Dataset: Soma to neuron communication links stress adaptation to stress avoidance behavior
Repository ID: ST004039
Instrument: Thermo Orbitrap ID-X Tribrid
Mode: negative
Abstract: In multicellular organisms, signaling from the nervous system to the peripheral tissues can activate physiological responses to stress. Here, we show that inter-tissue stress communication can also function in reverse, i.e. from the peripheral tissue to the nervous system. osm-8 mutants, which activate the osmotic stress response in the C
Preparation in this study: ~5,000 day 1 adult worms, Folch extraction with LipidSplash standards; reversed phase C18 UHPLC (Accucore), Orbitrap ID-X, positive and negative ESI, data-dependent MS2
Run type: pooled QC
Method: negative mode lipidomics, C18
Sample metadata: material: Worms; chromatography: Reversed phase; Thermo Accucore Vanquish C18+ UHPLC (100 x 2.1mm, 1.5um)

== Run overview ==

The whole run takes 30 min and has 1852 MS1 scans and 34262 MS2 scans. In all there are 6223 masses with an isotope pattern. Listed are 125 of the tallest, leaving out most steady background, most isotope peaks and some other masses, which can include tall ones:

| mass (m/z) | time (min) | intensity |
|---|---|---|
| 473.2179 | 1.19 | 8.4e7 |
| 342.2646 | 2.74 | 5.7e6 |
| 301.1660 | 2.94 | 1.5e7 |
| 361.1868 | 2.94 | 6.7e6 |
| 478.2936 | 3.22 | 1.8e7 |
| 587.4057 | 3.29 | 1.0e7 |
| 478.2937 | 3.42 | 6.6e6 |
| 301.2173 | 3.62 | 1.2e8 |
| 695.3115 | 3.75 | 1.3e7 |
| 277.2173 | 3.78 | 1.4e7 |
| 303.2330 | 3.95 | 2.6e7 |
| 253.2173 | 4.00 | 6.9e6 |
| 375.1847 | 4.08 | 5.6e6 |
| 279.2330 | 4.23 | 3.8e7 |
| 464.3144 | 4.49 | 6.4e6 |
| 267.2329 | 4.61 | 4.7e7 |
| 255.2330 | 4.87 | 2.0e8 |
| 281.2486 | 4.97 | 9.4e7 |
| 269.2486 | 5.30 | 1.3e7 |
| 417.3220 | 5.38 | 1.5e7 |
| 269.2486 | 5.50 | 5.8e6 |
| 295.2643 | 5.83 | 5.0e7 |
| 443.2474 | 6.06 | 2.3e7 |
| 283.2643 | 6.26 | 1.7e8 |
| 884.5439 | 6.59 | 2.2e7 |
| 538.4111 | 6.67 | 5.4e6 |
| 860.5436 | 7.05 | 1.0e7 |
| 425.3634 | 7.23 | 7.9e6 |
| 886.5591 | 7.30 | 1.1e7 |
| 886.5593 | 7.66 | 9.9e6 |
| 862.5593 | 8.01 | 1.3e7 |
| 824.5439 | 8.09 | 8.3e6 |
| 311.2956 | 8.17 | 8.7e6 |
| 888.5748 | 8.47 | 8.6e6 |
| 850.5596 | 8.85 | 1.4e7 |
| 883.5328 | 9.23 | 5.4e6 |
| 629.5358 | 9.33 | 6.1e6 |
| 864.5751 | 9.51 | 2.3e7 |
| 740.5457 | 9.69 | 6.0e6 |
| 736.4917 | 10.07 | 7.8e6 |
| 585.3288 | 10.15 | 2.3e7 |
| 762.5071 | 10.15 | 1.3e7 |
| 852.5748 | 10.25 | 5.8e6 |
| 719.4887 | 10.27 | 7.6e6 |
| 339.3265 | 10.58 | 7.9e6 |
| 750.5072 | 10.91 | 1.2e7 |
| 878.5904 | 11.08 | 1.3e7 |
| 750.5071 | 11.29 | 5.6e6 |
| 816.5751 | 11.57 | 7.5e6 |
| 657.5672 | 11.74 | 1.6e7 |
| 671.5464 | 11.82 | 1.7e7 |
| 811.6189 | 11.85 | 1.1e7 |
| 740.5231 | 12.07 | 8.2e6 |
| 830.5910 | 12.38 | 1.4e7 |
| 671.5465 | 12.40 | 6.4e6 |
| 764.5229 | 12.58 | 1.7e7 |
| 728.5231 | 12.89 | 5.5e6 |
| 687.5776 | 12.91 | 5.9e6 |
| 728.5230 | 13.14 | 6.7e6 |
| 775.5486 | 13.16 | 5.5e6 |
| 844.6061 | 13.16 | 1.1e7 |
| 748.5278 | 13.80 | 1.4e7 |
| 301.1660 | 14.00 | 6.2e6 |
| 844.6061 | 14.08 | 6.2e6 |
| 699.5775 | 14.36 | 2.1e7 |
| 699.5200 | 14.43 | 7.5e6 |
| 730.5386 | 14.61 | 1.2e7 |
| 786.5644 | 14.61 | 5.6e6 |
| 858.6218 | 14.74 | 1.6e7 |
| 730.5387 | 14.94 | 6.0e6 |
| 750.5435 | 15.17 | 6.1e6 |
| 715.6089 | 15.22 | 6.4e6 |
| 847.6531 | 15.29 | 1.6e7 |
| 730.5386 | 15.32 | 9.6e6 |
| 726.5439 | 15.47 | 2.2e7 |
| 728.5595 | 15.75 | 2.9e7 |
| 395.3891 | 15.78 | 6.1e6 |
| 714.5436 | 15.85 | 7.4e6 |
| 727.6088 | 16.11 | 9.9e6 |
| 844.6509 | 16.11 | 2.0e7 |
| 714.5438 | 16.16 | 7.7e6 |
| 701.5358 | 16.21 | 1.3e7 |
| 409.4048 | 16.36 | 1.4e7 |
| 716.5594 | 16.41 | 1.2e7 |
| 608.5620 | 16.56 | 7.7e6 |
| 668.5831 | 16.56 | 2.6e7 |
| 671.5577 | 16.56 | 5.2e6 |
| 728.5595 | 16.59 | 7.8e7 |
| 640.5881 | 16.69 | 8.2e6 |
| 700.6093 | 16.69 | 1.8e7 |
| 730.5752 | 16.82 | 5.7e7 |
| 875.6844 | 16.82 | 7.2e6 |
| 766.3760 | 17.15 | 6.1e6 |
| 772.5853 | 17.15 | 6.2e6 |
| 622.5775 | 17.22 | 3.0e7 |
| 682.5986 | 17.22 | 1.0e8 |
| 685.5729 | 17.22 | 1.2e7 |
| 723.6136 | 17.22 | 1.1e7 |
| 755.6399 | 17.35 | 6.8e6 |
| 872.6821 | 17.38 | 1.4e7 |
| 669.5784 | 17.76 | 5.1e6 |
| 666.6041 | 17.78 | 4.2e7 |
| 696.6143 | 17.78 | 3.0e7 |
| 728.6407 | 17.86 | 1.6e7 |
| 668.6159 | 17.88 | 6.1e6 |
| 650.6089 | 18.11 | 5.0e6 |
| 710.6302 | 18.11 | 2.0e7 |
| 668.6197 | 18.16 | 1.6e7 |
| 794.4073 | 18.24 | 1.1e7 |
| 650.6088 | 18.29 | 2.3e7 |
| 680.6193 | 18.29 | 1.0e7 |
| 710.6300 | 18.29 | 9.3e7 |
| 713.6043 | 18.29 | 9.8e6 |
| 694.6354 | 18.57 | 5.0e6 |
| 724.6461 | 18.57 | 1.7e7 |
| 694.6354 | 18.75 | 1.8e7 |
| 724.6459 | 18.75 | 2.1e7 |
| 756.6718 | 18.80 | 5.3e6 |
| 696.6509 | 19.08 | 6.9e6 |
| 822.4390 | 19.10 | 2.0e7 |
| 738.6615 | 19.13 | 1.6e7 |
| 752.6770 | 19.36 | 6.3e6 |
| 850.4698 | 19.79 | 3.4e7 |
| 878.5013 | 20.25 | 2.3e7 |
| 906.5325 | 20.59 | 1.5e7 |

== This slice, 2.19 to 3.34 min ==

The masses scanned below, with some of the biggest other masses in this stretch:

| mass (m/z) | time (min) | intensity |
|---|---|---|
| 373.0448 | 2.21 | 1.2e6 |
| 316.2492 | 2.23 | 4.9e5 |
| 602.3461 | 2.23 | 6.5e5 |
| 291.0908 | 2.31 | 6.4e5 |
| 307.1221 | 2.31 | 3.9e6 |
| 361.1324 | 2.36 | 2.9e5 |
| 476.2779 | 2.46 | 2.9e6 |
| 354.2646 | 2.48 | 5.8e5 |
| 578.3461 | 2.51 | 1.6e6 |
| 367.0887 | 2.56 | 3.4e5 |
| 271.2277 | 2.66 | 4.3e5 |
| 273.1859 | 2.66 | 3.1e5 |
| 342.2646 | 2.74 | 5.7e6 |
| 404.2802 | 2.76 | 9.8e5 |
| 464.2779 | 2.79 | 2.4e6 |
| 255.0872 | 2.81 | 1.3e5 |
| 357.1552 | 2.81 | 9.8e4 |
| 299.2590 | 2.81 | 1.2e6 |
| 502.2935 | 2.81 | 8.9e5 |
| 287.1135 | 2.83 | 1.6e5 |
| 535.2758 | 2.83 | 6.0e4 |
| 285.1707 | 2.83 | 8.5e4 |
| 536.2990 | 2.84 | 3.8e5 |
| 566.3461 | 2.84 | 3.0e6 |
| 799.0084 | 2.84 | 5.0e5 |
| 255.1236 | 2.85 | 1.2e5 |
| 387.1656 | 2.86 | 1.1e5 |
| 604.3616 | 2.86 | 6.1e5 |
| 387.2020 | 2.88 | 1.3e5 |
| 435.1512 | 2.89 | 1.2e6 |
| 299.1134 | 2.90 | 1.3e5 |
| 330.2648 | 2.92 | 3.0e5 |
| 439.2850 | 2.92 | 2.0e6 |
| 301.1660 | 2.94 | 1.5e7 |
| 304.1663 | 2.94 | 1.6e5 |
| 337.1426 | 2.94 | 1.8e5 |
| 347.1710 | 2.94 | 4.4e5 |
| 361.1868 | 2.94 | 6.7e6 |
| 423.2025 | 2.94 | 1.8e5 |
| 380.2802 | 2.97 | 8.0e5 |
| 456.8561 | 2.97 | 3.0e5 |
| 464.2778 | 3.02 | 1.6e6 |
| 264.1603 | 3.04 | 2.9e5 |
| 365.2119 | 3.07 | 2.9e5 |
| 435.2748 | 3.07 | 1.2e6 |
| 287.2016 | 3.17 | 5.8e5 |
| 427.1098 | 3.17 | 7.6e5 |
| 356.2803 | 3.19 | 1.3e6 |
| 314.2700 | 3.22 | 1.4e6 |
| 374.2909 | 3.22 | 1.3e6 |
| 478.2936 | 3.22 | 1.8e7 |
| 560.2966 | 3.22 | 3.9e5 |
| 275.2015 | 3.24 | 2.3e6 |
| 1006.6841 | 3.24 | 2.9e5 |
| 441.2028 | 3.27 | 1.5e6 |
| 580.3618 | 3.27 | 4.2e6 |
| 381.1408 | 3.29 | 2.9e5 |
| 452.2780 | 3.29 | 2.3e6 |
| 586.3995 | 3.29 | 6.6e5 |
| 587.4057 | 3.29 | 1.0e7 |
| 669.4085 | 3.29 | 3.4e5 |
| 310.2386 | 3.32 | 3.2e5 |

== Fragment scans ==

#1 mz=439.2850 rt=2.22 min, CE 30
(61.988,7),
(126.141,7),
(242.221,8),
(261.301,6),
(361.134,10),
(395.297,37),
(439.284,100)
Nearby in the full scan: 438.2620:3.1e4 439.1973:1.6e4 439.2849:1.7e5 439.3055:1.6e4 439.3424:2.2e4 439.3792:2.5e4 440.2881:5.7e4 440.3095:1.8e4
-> Ion formula probably C28H39O4-. This scan alone may not settle the call.

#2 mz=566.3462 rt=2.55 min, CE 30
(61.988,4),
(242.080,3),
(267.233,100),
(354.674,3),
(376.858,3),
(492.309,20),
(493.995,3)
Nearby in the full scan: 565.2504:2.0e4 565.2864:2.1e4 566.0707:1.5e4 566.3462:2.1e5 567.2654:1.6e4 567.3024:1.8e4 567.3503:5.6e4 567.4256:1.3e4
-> Composition C27H53NO9P-; not identified further. (p = 1.00). Class: Glycerophospholipids.
Peaks:
- 492.309: C24H47NO7P- (loss of C3H6O2)
- 267.233: C17H31O2-

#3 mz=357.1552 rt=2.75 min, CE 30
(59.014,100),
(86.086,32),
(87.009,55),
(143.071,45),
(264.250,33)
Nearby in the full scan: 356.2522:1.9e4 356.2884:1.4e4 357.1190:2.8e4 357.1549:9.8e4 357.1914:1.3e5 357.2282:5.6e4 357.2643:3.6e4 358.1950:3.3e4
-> Ion formula probably C17H25O8-. (p = 0.52) The spectrum may be mixed.
Peaks:
- 143.071: C7H11O3-
- 87.009: C3H3O3-
- 59.014: C2H3O2-

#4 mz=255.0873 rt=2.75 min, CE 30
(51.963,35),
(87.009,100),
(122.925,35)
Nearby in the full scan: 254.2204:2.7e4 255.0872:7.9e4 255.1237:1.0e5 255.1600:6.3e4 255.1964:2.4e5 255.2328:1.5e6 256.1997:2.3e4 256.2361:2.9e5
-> Ion formula probably C12H15O6-. (p = 0.87) The spectrum may be mixed.
Peaks:
- 87.009: C3H3O3- (loss of C9H12O3)

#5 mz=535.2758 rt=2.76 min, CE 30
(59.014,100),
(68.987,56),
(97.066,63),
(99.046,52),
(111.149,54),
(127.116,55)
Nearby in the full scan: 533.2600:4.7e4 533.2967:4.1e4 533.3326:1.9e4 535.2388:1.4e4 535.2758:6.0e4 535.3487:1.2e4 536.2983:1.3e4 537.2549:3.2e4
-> Ion formula probably C25H43O12-. This ion alone may not settle the call. (p = 0.62).
Peaks:
- 99.046: C5H7O2-
- 97.066: C6H9O-
- 59.014: C2H3O2-

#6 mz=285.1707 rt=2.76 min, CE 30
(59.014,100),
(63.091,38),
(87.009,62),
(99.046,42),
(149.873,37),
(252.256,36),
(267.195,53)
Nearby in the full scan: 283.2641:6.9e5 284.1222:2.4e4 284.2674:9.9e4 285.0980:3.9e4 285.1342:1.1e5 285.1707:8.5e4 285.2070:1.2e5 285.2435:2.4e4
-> Ion formula probably C15H25O5-. (p = 0.62) The spectrum may be mixed.
Peaks:
- 99.046: C5H7O2- (loss of C10H18O3)
- 87.009: C3H3O3- (loss of C12H22O2)
- 59.014: C2H3O2-

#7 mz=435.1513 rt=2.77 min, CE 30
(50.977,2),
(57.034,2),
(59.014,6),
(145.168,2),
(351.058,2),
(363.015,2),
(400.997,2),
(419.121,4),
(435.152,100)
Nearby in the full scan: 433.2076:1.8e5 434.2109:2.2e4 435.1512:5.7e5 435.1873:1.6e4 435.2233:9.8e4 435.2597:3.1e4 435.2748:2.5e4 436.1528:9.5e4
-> Tentative formulas, best first: C29H24O2P-, score 0.67; C19H23N4O8-, score 0.31. If right, neutral C29H25O2P, [M-H]-. Under C29H24O2P-: fragments: 419.121 C28H20O2P-, 351.058 C23H12O2P-.

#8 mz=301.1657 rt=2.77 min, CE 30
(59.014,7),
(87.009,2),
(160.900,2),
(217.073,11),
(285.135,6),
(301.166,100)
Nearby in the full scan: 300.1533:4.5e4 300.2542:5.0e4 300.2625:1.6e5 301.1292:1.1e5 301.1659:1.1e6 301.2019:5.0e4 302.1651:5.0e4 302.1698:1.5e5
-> Composition C15H25O6-; not identified further. This scan alone may not settle the call. (p = 0.98).
Peaks:
- 301.166: C15H25O6- (precursor)
- 285.135: C14H21O6- (loss of CH4)
- 217.073: C9H13O6- (loss of C6H12)
- 87.009: C3H3O3-
- 59.014: C2H3O2-

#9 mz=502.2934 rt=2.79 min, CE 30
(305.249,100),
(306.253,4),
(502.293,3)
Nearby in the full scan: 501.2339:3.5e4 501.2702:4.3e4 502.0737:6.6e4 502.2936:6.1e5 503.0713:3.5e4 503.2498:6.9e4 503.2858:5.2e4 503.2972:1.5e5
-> [M-H]- of LPE 20:3, C25H46NO7P (rule-based lipid annotation).
Peaks:
- 502.293: C25H45NO7P- (precursor)
- 305.249: C20H33O2- (loss of C5H12NO5P)

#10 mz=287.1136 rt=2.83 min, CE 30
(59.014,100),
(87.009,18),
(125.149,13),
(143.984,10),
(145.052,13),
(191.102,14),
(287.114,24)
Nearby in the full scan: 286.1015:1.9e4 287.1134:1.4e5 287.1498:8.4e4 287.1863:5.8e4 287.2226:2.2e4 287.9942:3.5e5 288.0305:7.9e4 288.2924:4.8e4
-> Composition C13H19O7-; not identified further. (p = 0.90).
Peaks:
- 287.114: C13H19O7- (precursor)
- 87.009: C3H3O3-
- 59.014: C2H3O2-

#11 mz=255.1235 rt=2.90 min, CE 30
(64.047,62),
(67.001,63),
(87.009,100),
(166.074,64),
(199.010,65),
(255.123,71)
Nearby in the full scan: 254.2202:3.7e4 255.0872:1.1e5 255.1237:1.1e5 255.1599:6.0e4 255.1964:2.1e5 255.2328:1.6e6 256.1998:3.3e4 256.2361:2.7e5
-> Ion formula probably C13H19O5-. The spectrum may be mixed.

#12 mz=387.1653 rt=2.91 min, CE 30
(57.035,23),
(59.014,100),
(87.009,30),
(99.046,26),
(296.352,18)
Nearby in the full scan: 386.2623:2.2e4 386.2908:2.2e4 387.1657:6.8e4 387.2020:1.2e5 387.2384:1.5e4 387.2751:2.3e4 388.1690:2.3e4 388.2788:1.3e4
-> Composition C18H27O9-; not identified further. (p = 0.96).
Peaks:
- 99.046: C5H7O2-
- 87.009: C3H3O3-
- 59.014: C2H3O2-
- 57.035: C3H5O-

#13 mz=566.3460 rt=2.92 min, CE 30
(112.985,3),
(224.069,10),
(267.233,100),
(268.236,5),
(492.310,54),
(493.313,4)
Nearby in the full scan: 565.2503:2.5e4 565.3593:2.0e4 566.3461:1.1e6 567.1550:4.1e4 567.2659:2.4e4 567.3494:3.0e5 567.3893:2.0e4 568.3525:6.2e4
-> Composition C27H53NO9P-; not identified further. (p = 1.00). Class: Glycerophospholipids.
Peaks:
- 492.310: C24H47NO7P- (loss of C3H6O2)
- 267.233: C17H31O2-
- 224.069: C7H15NO5P-

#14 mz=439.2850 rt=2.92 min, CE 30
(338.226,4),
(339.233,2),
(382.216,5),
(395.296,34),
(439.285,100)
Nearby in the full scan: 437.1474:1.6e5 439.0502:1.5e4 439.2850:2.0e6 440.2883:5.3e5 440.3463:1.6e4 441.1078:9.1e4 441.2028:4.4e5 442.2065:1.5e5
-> Ion C28H39O4-, likely [M-H]- of C28H40O4; structure open. (p = 0.89).
Peaks:
- 439.285: C28H39O4- (precursor)
- 395.296: C27H39O2- (loss of CO2)
- 382.216: C24H30O4-•
- 339.233: C23H31O2- (loss of C5H8O2)
- 338.226: C23H30O2-•

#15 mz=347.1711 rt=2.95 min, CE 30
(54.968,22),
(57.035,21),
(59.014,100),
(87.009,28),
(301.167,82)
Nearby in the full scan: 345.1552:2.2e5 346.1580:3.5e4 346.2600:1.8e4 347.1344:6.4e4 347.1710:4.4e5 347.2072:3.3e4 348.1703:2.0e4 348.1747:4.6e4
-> Elutes with scan 8, and the two masses fit one molecule, C15H26O6, as [M-H]- there and [M+HCOO]- here. The ion is then C16H27O8-.
Peaks:
- 301.167: C15H25O6- (loss of CH2O2)
- 87.009: C3H3O3-
- 59.014: C2H3O2-
- 57.035: C3H5O-

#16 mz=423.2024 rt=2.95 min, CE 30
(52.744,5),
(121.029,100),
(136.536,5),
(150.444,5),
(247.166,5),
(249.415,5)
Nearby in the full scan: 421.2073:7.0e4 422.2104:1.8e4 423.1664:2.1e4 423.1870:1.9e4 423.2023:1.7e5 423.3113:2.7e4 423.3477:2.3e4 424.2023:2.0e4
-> Ion formula probably C22H31O8-. This scan alone may not settle the call. (p = 0.89).
Peaks:
- 121.029: C7H5O2-

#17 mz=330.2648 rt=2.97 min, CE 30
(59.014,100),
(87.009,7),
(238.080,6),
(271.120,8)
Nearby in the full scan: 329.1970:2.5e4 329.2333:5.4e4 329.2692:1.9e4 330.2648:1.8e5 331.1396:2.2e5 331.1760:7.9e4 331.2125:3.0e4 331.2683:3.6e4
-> Ion C18H36NO4-, likely [M-H]- of C18H37NO4; structure open. This scan alone may not settle the call. (p = 0.73).
Peaks:
- 87.009: C3H3O3-
- 59.014: C2H3O2-

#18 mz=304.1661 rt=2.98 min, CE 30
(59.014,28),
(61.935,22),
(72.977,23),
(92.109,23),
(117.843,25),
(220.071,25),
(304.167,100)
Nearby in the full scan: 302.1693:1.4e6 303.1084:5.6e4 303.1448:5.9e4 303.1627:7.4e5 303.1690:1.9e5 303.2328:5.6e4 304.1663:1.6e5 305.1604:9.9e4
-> Ion formula probably C16H22N3O3-. This ion alone may not settle the call.

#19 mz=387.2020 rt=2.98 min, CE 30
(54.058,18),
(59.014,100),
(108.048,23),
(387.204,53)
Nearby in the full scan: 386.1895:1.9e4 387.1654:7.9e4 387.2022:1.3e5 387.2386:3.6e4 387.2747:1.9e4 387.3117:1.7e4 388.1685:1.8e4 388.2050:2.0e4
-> Ion formula probably C19H31O8-. (p = 0.80) The spectrum may be mixed.
Peaks:
- 387.204: C19H31O8- (precursor)
- 59.014: C2H3O2-

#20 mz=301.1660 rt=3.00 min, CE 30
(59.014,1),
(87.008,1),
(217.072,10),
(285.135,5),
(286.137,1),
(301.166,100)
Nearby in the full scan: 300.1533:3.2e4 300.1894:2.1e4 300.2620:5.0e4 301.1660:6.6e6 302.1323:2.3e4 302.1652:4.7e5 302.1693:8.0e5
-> Composition C15H25O6-; not identified further. This scan alone may not settle the call. (p = 0.91).
Peaks:
- 301.166: C15H25O6- (precursor)
- 285.135: C14H21O6- (loss of CH4)
- 217.072: C9H13O6- (loss of C6H12)
- 87.008: C3H3O3-
- 59.014: C2H3O2-

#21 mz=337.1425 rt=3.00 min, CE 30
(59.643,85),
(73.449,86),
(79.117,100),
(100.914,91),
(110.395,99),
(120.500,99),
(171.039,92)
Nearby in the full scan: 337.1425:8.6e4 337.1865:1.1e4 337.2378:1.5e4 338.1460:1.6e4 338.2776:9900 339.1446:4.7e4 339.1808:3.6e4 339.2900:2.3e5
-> This mass peaks at the same time as that of scan 8, and the two masses fit one molecule, C15H26O6, as [M-H]- there and [M+Cl]- here. That would make the ion C15H26ClO6-.

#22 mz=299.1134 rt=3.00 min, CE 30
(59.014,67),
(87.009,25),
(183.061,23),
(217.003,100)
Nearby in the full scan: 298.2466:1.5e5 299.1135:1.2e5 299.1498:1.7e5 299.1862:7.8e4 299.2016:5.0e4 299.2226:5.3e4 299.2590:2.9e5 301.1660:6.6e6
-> Ion formula probably C14H19O7-. This scan alone may not settle the call. The spectrum may be mixed.

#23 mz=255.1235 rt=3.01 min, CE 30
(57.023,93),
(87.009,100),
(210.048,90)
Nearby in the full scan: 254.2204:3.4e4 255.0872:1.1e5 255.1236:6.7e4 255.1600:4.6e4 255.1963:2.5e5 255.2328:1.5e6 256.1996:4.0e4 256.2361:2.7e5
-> Ion formula probably C13H19O5-. The spectrum may be mixed.

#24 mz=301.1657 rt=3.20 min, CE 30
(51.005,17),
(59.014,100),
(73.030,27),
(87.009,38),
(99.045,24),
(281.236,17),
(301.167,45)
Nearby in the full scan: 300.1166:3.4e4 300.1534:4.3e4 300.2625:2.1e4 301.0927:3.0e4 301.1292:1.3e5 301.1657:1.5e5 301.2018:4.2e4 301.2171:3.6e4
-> Composition C15H25O6-; not identified further. (p = 0.99).
Peaks:
- 301.167: C15H25O6- (precursor)
- 99.045: C5H7O2-
- 87.009: C3H3O3-
- 73.030: C3H5O2-
- 59.014: C2H3O2-

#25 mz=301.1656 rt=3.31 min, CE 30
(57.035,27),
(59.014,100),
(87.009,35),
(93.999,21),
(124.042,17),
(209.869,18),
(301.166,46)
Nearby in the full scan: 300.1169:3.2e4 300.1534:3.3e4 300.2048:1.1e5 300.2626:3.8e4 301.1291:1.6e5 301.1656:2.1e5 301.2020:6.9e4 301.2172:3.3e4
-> Composition C15H25O6-; not identified further. (p = 0.99).
Peaks:
- 301.166: C15H25O6- (precursor)
- 87.009: C3H3O3-
- 59.014: C2H3O2-
- 57.035: C3H5O-

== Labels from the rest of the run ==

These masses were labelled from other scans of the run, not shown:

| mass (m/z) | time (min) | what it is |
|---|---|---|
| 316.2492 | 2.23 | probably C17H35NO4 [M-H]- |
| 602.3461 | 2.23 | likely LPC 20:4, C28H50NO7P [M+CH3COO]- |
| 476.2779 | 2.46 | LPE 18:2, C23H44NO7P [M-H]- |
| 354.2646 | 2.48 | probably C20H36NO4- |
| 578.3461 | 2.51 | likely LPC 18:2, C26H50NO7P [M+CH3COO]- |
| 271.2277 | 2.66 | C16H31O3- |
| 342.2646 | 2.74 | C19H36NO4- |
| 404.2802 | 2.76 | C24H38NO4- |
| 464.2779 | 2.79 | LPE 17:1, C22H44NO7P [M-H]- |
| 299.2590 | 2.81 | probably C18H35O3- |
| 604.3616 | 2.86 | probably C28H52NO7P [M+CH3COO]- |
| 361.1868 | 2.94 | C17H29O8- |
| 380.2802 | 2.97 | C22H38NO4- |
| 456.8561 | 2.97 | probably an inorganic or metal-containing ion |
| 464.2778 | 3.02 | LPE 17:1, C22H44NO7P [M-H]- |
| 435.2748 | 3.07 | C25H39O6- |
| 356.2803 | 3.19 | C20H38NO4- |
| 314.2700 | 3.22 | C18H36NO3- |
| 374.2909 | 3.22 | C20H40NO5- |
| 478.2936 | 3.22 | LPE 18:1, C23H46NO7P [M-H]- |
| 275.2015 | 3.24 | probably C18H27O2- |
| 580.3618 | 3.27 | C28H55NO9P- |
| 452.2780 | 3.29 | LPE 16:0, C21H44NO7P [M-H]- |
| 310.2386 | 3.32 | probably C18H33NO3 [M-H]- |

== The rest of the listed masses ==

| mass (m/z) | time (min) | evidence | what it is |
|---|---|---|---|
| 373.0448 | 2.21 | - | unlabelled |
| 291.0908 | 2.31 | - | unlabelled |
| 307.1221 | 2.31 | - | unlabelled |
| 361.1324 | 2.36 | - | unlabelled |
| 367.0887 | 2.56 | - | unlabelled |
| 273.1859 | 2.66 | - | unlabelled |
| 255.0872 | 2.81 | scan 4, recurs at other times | tentatively C12H15O6- (the spectrum may be mixed) (perhaps background, or a peak's tail) |
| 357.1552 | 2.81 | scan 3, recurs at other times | tentatively C17H25O8- (the spectrum may be mixed) (perhaps background, or a peak's tail) |
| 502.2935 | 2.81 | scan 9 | LPE 20:3, C25H46NO7P [M-H]- |
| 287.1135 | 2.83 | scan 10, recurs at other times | C13H19O7- (perhaps background, or a peak's tail) |
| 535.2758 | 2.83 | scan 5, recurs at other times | tentatively C25H43O12- (perhaps background, or a peak's tail) |
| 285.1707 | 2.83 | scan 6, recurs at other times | tentatively C15H25O5- (the spectrum may be mixed) (perhaps background, or a peak's tail) |
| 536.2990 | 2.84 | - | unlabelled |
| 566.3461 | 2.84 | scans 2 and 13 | C27H53NO9P- |
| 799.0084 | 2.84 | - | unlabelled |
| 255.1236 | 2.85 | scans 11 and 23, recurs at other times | tentatively C13H19O5- (the spectrum may be mixed) (perhaps background, or a peak's tail) |
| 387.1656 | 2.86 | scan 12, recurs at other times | C18H27O9- (perhaps background, or a peak's tail) |
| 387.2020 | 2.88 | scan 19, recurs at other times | tentatively C19H31O8- (the spectrum may be mixed) (perhaps background, or a peak's tail) |
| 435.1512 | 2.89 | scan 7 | unlabelled |
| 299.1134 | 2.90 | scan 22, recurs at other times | tentatively C14H19O7- (the spectrum may be mixed) (perhaps background, or a peak's tail) |
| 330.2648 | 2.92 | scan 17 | probably C18H37NO4 [M-H]- |
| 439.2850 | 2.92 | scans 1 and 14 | probably C28H40O4 [M-H]- |
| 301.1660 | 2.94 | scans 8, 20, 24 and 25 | probably C15H25O6-, which with 347.1710 and 337.1426 fits [M-H]- of C15H26O6 |
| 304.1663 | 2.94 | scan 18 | tentatively C16H22N3O3- |
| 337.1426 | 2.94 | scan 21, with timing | probably [M+Cl]- of the molecule that gives 301.1660 (C15H26O6) |
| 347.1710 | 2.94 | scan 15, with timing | probably [M+HCOO]- of the molecule that gives 301.1660 (C15H26O6) |
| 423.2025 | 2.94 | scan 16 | tentatively C22H31O8- |
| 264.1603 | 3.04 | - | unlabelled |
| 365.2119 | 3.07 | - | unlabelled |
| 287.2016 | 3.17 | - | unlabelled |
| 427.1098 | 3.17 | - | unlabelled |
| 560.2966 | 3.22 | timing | probably [M-H+CH3COONa]- of the molecule that gives 478.2936 (LPE 18:1) |
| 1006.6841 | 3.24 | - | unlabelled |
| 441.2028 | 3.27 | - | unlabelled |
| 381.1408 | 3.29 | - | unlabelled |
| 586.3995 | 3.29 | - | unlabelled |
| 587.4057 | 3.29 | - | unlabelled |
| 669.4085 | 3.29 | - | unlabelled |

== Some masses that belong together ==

- At 2.94 min, 3 masses probably come from one molecule, C15H26O6: 301.1660 [M-H]-, 347.1710 [M+HCOO]- and 337.1426 [M+Cl]-.
- At 3.22 min, 2 masses probably come from one molecule, LPE 18:1 (C23H46NO7P): 478.2936 [M-H]- and 560.2966 [M-H+CH3COONa]-.